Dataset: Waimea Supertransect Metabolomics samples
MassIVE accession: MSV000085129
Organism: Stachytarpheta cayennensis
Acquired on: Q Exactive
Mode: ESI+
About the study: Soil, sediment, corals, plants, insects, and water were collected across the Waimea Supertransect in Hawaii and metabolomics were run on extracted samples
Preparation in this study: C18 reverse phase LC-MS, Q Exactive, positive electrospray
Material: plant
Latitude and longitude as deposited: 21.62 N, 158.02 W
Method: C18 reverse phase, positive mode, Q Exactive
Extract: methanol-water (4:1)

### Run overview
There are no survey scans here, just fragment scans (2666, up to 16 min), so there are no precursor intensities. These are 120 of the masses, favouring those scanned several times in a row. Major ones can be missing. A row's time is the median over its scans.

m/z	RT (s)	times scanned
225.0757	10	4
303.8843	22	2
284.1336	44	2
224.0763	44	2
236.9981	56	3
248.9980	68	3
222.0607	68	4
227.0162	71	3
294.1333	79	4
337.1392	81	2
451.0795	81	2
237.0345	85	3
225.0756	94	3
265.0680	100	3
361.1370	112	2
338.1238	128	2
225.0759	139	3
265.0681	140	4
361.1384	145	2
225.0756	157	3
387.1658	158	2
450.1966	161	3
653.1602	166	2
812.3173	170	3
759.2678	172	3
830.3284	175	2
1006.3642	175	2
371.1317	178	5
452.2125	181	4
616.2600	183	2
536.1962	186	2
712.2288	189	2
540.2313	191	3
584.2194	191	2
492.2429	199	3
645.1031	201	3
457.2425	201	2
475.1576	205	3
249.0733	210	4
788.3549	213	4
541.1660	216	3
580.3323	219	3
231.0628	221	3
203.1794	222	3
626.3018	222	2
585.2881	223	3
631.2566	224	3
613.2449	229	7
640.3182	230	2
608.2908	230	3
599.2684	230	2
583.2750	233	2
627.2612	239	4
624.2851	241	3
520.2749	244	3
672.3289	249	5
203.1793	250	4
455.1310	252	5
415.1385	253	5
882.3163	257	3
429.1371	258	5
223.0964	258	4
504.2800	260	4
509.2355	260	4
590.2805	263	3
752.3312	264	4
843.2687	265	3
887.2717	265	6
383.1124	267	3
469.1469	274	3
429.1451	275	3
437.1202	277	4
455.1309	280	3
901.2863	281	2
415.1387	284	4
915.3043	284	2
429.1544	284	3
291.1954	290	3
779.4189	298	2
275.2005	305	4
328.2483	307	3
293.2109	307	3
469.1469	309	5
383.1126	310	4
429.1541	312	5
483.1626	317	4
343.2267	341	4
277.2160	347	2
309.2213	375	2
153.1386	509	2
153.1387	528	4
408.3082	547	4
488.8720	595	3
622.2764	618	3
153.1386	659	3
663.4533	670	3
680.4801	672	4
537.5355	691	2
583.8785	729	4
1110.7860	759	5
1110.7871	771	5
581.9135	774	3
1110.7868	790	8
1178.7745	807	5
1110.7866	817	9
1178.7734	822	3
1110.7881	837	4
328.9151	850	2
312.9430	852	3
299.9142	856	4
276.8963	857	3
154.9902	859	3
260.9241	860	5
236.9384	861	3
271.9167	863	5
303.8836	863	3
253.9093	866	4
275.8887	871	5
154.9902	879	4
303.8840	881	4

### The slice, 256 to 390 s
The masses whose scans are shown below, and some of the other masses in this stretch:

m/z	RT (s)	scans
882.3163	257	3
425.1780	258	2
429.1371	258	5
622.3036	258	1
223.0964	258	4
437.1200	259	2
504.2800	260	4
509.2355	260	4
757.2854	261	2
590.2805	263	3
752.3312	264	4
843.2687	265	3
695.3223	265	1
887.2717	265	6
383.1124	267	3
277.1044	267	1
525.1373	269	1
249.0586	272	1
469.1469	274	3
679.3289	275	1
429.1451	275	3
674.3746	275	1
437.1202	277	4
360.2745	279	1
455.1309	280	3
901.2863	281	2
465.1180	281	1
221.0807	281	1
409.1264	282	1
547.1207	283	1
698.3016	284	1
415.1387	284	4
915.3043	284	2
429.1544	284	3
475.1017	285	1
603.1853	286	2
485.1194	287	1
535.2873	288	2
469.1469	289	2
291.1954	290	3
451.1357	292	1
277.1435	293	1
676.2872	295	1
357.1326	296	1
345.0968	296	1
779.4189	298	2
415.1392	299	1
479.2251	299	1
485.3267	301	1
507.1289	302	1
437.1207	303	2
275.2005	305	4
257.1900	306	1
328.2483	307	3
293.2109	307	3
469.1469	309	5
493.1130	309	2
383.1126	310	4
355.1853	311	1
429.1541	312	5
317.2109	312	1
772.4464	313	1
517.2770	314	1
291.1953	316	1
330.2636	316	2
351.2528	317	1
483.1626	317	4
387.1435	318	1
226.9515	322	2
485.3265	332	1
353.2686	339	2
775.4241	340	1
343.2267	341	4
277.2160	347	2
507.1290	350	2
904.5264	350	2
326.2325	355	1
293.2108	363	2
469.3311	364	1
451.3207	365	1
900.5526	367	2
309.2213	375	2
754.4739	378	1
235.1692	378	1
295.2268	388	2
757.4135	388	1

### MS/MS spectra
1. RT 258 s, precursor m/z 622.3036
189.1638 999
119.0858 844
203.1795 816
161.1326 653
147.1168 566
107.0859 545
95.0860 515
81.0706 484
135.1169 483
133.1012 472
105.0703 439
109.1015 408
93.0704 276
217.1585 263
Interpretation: Fragments: 203.1795 C15H23+, 189.1638 C14H21+, 161.1326 C12H17+, 119.0858 C9H11+. Tentative composition C28H48NO14+. (p = 0.58)

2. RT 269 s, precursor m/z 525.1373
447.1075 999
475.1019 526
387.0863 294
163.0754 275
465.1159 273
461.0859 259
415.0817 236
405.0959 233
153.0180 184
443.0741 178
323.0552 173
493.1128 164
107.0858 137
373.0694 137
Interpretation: Tentative formulas, best first: C25H26NaO11+ 0.37. Neutral losses: CH4O to 493.1128, C2H4O2 to 465.1159. Fragments with one fitting formula: 107.0858 C8H11+.

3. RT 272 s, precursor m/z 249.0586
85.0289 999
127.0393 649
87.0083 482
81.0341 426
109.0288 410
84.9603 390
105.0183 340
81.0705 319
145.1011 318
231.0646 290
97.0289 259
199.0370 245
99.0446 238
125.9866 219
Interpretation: Tentative formulas, best first: C13H13O3S+ 0.28. Fragments with one fitting formula: 109.0288 C6H5O2+, 105.0183 C3H5O4+, 87.0083 C3H3O3+, 85.0289 C4H5O2+, 81.0341 C5H5O+.

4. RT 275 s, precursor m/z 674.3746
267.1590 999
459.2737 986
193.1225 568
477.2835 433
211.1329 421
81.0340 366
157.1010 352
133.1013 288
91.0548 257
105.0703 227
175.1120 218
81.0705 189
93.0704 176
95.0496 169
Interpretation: Fragments: 267.1590 C15H23O4+, 211.1329 C12H19O3+, 193.1225 C12H17O2+, 157.1010 C12H13+, 133.1013 C10H13+, 81.0340 C5H5O+. C33H56NO13+; most likely C33H52O13 as [M+NH4]+. No structure assigned. (p = 0.90)

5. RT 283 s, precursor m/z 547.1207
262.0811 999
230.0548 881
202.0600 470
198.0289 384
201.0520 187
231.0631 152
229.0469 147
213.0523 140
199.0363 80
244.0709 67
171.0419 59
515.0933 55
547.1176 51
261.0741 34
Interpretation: Tentative formulas, best first: C27H24NaO11+ 0.65; C16H29N4O13P2+ 0.11. The first would be C27H24O11 as [M+Na]+. If C27H24NaO11+: fragment formulas: 231.0631 C11H12NaO4+, 229.0469 C11H10NaO4+, 213.0523 C11H10NaO3+, 201.0520 C10H10NaO3+.

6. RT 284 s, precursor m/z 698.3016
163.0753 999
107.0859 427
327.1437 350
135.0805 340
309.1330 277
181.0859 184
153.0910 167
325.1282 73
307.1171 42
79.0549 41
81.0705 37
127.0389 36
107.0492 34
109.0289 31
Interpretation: Assigned product ions: 163.0753 C10H11O2+, 107.0859 C8H11+. Tentative composition C33H48NO15+. (p = 0.66)

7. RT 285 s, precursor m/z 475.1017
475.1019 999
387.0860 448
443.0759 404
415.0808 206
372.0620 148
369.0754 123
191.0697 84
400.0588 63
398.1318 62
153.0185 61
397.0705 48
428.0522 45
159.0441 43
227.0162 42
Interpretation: Assigned ions: 443.0759 C25H15O8+, 415.0808 C24H15O7+, 387.0860 C23H15O6+. Tentative composition C26H19O9+. (p = 0.59)

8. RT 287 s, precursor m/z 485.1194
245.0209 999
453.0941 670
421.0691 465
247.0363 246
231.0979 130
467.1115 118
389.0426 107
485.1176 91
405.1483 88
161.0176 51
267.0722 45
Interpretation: Tentative formulas, best first: C24H25N2O5S2+ 0.53. The first would be C24H24N2O5S2 as [M+H]+. Neutral losses: CH4O to 453.0941.

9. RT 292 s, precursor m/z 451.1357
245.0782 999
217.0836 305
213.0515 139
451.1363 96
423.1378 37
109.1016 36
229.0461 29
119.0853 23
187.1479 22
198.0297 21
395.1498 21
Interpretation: Fragment formulas: 245.0782 C12H14NaO4+, 217.0836 C11H14NaO3+. Tentative composition C23H24NaO8+. (p = 0.87)

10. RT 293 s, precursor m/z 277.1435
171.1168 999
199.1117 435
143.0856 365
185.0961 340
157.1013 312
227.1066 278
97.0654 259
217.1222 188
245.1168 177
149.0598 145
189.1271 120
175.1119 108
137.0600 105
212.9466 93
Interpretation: Peaks explained: 199.1117 C14H15O+, 171.1168 C13H15+. Ion formula C16H21O4+; adduct and structure open. (p = 1.00).
Chance of each structure for C16H20O4 [M+H]+:
C=C(CCC(=O)OC)C1=C(C)CC2OC(=O)C(=C)C2C1 12%
Scorpioidin, C=C1C(=O)OC2CC(C)=CCCC(C(=O)OC)=CCC12 3%
something else 85%

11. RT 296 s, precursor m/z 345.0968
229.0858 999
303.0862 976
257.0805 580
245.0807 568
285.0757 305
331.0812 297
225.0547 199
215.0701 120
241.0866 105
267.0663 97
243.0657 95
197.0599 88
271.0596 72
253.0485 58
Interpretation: Fragments: 303.0862 C16H15O6+, 257.0805 C15H13O4+, 229.0858 C14H13O3+. C18H17O7+; most likely C18H16O7 as [M+H]+. No structure assigned. (p = 0.90).
Chance of each structure for C18H16O7 [M+H]+:
Trypacidin, COC(=O)C1=CC(=O)C=C(OC)C12Oc1cc(C)cc(OC)c1C2=O 10%
COC(=O)C12Oc3cc(C)cc(O)c3C(=O)C1=CC=CC2OC(C)=O 5%
COC(=O)c1c(O)cc2c(c1C)Oc1cc(OC)cc(C)c1C(=O)O2 (in silico) 3%
something else 82%

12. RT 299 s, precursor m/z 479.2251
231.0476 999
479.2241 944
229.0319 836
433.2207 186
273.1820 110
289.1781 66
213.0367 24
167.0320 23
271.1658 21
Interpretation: Assigned product ions: 433.2207 C22H34NaO7+, 289.1781 C16H26NaO3+, 231.0476 C7H12NaO7+, 229.0319 C7H10NaO7+. C23H36NaO9+; most likely C23H36O9 as [M+Na]+. No structure assigned. (p = 0.97)

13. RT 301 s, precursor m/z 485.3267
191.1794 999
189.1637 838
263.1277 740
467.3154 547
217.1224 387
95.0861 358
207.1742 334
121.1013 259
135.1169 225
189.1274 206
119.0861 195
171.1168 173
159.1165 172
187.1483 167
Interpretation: Peaks explained: 263.1277 C15H19O4+, 191.1794 C14H23+, 189.1637 C14H21+. Ion formula C30H45O5+; adduct and structure open. (p = 1.00)

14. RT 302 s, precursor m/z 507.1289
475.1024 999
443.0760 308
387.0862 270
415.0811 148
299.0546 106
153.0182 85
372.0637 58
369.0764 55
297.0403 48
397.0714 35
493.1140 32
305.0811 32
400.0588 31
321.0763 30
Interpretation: Assigned ions: 475.1024 C26H19O9+, 443.0760 C25H15O8+, 415.0811 C24H15O7+, 387.0862 C23H15O6+. Precursor ion composition C27H23O10+; no structure assigned.

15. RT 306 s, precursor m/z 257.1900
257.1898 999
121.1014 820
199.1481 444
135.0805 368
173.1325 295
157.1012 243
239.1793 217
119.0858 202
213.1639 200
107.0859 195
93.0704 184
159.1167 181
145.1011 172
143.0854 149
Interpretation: Fragment formulas: 199.1481 C15H19+, 173.1325 C13H17+, 135.0805 C9H11O+, 121.1014 C9H13+. Ion formula C18H25O+; adduct and structure open. (p = 1.00) Likely class: Prenol lipids.

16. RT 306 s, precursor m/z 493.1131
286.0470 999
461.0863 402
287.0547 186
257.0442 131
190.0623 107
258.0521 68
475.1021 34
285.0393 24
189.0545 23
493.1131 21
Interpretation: Fragment formulas: 461.0863 C25H17O9+, 287.0547 C15H11O6+, 257.0442 C14H9O5+. Ion formula C26H21O10+; adduct and structure open. (p = 0.99)

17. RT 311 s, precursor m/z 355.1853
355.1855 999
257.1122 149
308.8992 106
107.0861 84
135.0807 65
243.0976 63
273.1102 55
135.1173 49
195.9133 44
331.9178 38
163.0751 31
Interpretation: Fragments with one fitting formula: 135.1173 C10H15+, 135.0807 C9H11O+, 107.0861 C8H11+.

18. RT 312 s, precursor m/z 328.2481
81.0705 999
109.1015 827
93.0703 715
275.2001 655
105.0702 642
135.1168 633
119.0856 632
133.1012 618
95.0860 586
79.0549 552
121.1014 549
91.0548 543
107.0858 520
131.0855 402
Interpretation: Peaks explained: 109.1015 C8H13+, 105.0702 C8H9+, 93.0703 C7H9+, 81.0705 C6H9+. C18H34NO4+; most likely C18H30O4 as [M+NH4]+. No structure assigned. (p = 0.99)

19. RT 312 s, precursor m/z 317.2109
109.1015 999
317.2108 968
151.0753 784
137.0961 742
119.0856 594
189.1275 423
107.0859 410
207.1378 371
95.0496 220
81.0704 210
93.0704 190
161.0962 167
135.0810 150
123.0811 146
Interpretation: Assigned product ions: 189.1275 C13H17O+, 151.0753 C9H11O2+, 137.0961 C9H13O+, 119.0856 C9H11+, 109.1015 C8H13+, 107.0859 C8H11+. Ion formula C20H29O3+; adduct and structure open. (p = 1.00)

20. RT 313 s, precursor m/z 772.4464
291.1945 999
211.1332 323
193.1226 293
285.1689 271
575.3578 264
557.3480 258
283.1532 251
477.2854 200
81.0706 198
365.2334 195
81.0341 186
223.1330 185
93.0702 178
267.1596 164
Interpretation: C39H66NO14+; most likely C39H62O14 as [M+NH4]+. No structure assigned. (p = 0.93)

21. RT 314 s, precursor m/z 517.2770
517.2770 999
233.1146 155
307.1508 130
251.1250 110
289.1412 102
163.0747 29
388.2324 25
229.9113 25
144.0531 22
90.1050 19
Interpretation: Assigned ions: 289.1412 C15H22NaO4+, 251.1250 C12H20NaO4+, 233.1146 C12H18NaO3+. C27H42NaO8+; most likely C27H42O8 as [M+Na]+. No structure assigned. (p = 0.97)

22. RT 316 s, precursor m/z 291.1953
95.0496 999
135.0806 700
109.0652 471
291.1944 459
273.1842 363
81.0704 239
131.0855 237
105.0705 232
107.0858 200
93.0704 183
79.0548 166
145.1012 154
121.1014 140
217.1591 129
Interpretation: Assigned product ions: 135.0806 C9H11O+, 109.0652 C7H9O+, 95.0496 C6H7O+. Ion formula C18H27O3+; adduct and structure open. (p = 1.00)

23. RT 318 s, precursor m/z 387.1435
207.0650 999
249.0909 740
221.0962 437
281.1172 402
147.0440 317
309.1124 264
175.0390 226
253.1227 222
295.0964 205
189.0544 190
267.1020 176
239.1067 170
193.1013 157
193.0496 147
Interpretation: C21H23O7+; most likely C21H22O7 as [M+H]+. No structure assigned. (p = 0.70)

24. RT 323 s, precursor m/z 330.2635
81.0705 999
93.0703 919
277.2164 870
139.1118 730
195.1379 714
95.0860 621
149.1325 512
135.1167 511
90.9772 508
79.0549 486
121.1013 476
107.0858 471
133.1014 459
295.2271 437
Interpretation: Fragments: 277.2164 C18H29O2+, 139.1118 C9H15O+, 93.0703 C7H9+, 81.0705 C6H9+. C18H36NO4+; most likely C18H32O4 as [M+NH4]+. No structure assigned. (p = 0.92)

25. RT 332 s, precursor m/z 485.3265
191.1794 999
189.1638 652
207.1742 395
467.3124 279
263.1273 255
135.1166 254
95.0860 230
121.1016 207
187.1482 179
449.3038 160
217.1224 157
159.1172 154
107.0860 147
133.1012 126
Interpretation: Fragments: 263.1273 C15H19O4+, 207.1742 C14H23O+, 191.1794 C14H23+, 189.1638 C14H21+. Ion formula C30H45O5+; adduct and structure open. (p = 1.00)

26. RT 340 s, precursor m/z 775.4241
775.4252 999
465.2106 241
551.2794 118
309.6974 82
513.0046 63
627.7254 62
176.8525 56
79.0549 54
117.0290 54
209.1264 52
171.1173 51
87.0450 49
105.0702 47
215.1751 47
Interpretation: Tentative composition C40H64NaO13+. A better scan would help confirm this.

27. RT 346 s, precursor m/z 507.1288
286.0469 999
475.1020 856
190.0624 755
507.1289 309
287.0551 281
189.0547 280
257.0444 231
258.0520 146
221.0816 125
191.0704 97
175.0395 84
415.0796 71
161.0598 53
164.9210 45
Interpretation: Tentative formulas, best first: C27H23O10+ 0.87. If C27H23O10+: fragment formulas: 475.1020 C26H19O9+, 287.0551 C15H11O6+.

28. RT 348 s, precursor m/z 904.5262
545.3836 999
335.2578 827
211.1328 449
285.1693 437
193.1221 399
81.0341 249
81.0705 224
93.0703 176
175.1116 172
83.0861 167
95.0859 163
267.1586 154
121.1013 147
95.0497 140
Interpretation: C45H78NO17+; most likely C45H74O17 as [M+NH4]+. No structure assigned. (p = 0.97)

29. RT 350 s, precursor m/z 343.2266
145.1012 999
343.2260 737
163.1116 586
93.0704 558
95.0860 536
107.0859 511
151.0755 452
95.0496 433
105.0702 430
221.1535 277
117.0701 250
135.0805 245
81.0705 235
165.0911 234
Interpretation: Peaks explained: 163.1116 C11H15O+, 145.1012 C11H13+, 93.0704 C7H9+. Ion formula C22H31O3+; adduct and structure open. (p = 1.00)

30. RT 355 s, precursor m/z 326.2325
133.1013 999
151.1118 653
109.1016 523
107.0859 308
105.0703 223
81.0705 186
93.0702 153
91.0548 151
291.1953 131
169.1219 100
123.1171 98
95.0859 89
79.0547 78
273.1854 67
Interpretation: Fragment formulas: 151.1118 C10H15O+, 133.1013 C10H13+, 109.1016 C8H13+. Ion formula C18H32NO4+; adduct and structure open. (p = 1.00)

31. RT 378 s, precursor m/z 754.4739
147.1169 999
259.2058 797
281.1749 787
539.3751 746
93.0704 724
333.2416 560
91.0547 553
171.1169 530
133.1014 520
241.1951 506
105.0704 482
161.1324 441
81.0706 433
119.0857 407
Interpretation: Tentative composition C40H68NO12+. Another ion of the same compound would help confirm this. (p = 0.69)

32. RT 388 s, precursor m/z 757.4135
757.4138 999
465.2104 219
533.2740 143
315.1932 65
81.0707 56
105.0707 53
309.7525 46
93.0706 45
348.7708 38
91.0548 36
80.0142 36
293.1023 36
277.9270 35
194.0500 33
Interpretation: Assigned ions: 465.2104 C22H34NaO9+, 315.1932 C18H28NaO3+, 105.0707 C8H9+, 81.0707 C6H9+. Tentative composition C40H62NaO12+. (p = 0.79)

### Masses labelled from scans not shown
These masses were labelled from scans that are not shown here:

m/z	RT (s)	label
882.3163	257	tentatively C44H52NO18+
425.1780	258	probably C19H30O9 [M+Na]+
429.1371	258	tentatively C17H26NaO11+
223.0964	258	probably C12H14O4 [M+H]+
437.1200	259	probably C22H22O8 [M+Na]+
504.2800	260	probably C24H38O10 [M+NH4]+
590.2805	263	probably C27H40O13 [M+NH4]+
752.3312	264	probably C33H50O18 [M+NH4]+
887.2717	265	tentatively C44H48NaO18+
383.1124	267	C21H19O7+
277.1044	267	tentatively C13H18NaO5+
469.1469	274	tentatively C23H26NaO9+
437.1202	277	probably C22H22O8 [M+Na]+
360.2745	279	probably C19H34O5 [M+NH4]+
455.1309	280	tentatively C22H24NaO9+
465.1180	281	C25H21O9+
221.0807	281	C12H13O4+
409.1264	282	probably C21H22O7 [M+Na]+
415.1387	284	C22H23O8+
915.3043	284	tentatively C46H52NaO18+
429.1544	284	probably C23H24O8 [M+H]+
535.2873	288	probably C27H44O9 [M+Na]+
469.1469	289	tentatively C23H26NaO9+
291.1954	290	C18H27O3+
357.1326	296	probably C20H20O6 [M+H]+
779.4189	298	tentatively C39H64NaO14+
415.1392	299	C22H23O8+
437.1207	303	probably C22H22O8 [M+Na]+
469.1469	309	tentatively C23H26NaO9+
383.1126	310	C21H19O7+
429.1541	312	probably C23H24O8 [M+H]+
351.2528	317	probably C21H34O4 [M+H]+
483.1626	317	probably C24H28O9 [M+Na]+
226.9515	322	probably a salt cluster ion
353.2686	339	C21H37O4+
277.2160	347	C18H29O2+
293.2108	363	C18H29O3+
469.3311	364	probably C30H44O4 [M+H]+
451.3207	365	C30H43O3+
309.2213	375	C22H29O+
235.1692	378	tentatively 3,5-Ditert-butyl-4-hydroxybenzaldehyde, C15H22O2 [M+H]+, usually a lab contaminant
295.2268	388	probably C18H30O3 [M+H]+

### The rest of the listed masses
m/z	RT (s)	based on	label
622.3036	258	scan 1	tentatively C28H48NO14+
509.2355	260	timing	probably [M+Na]+ of the molecule that gives 504.2800 (C24H38O10)
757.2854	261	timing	probably [M+Na]+ of the molecule that gives 752.3312 (C33H50O18)
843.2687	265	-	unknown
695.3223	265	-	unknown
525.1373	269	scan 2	unknown
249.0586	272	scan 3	unknown
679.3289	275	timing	probably [M+Na]+ of the molecule that gives 674.3746 (C33H52O13)
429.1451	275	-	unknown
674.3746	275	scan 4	probably C33H52O13 [M+NH4]+
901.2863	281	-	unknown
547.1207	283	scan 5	unknown
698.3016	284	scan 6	tentatively C33H48NO15+
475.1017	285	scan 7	tentatively C26H19O9+
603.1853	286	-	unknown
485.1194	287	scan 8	unknown
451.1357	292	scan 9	tentatively C23H24NaO8+
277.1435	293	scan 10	C16H21O4+
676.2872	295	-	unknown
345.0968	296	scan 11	probably C18H16O7 [M+H]+
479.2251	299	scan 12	probably C23H36O9 [M+Na]+
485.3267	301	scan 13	C30H45O5+
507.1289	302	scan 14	C27H23O10+
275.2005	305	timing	probably [M+H-2H2O]+ of the molecule that gives 328.2483 (C18H30O4)
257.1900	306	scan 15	C18H25O+
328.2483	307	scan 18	probably C18H30O4 [M+NH4]+
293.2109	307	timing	probably [M+H-H2O]+ of the molecule that gives 328.2483 (C18H30O4)
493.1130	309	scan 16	C26H21O10+
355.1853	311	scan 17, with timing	probably [M+2Na-H]+ of the molecule that gives 328.2483 (C18H30O4)
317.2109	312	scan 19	C20H29O3+
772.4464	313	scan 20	probably C39H62O14 [M+NH4]+
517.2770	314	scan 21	probably C27H42O8 [M+Na]+
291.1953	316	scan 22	C18H27O3+
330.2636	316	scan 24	probably C18H32O4 [M+NH4]+
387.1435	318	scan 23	probably C21H22O7 [M+H]+
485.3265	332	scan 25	C30H45O5+
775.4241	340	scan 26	tentatively C40H64NaO13+
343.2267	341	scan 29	C22H31O3+
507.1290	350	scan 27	unknown
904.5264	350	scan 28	probably C45H74O17 [M+NH4]+
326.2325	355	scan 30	C18H32NO4+
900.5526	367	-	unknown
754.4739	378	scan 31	tentatively C40H68NO12+
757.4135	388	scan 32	tentatively C40H62NaO12+

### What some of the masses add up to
- At 260 s, 2 masses probably come from one molecule, C24H38O10: 504.2800 [M+NH4]+ and 509.2355 [M+Na]+.
- At 264 s, 2 masses probably come from one molecule, C33H50O18: 752.3312 [M+NH4]+ and 757.2854 [M+Na]+.
- At 275 s, 2 masses probably come from one molecule, C33H52O13: 674.3746 [M+NH4]+ and 679.3289 [M+Na]+.
- At 307 s, 4 masses probably come from one molecule, C18H30O4: 328.2483 [M+NH4]+, 293.2109 [M+H-H2O]+, 275.2005 [M+H-2H2O]+ and 355.1853 [M+2Na-H]+.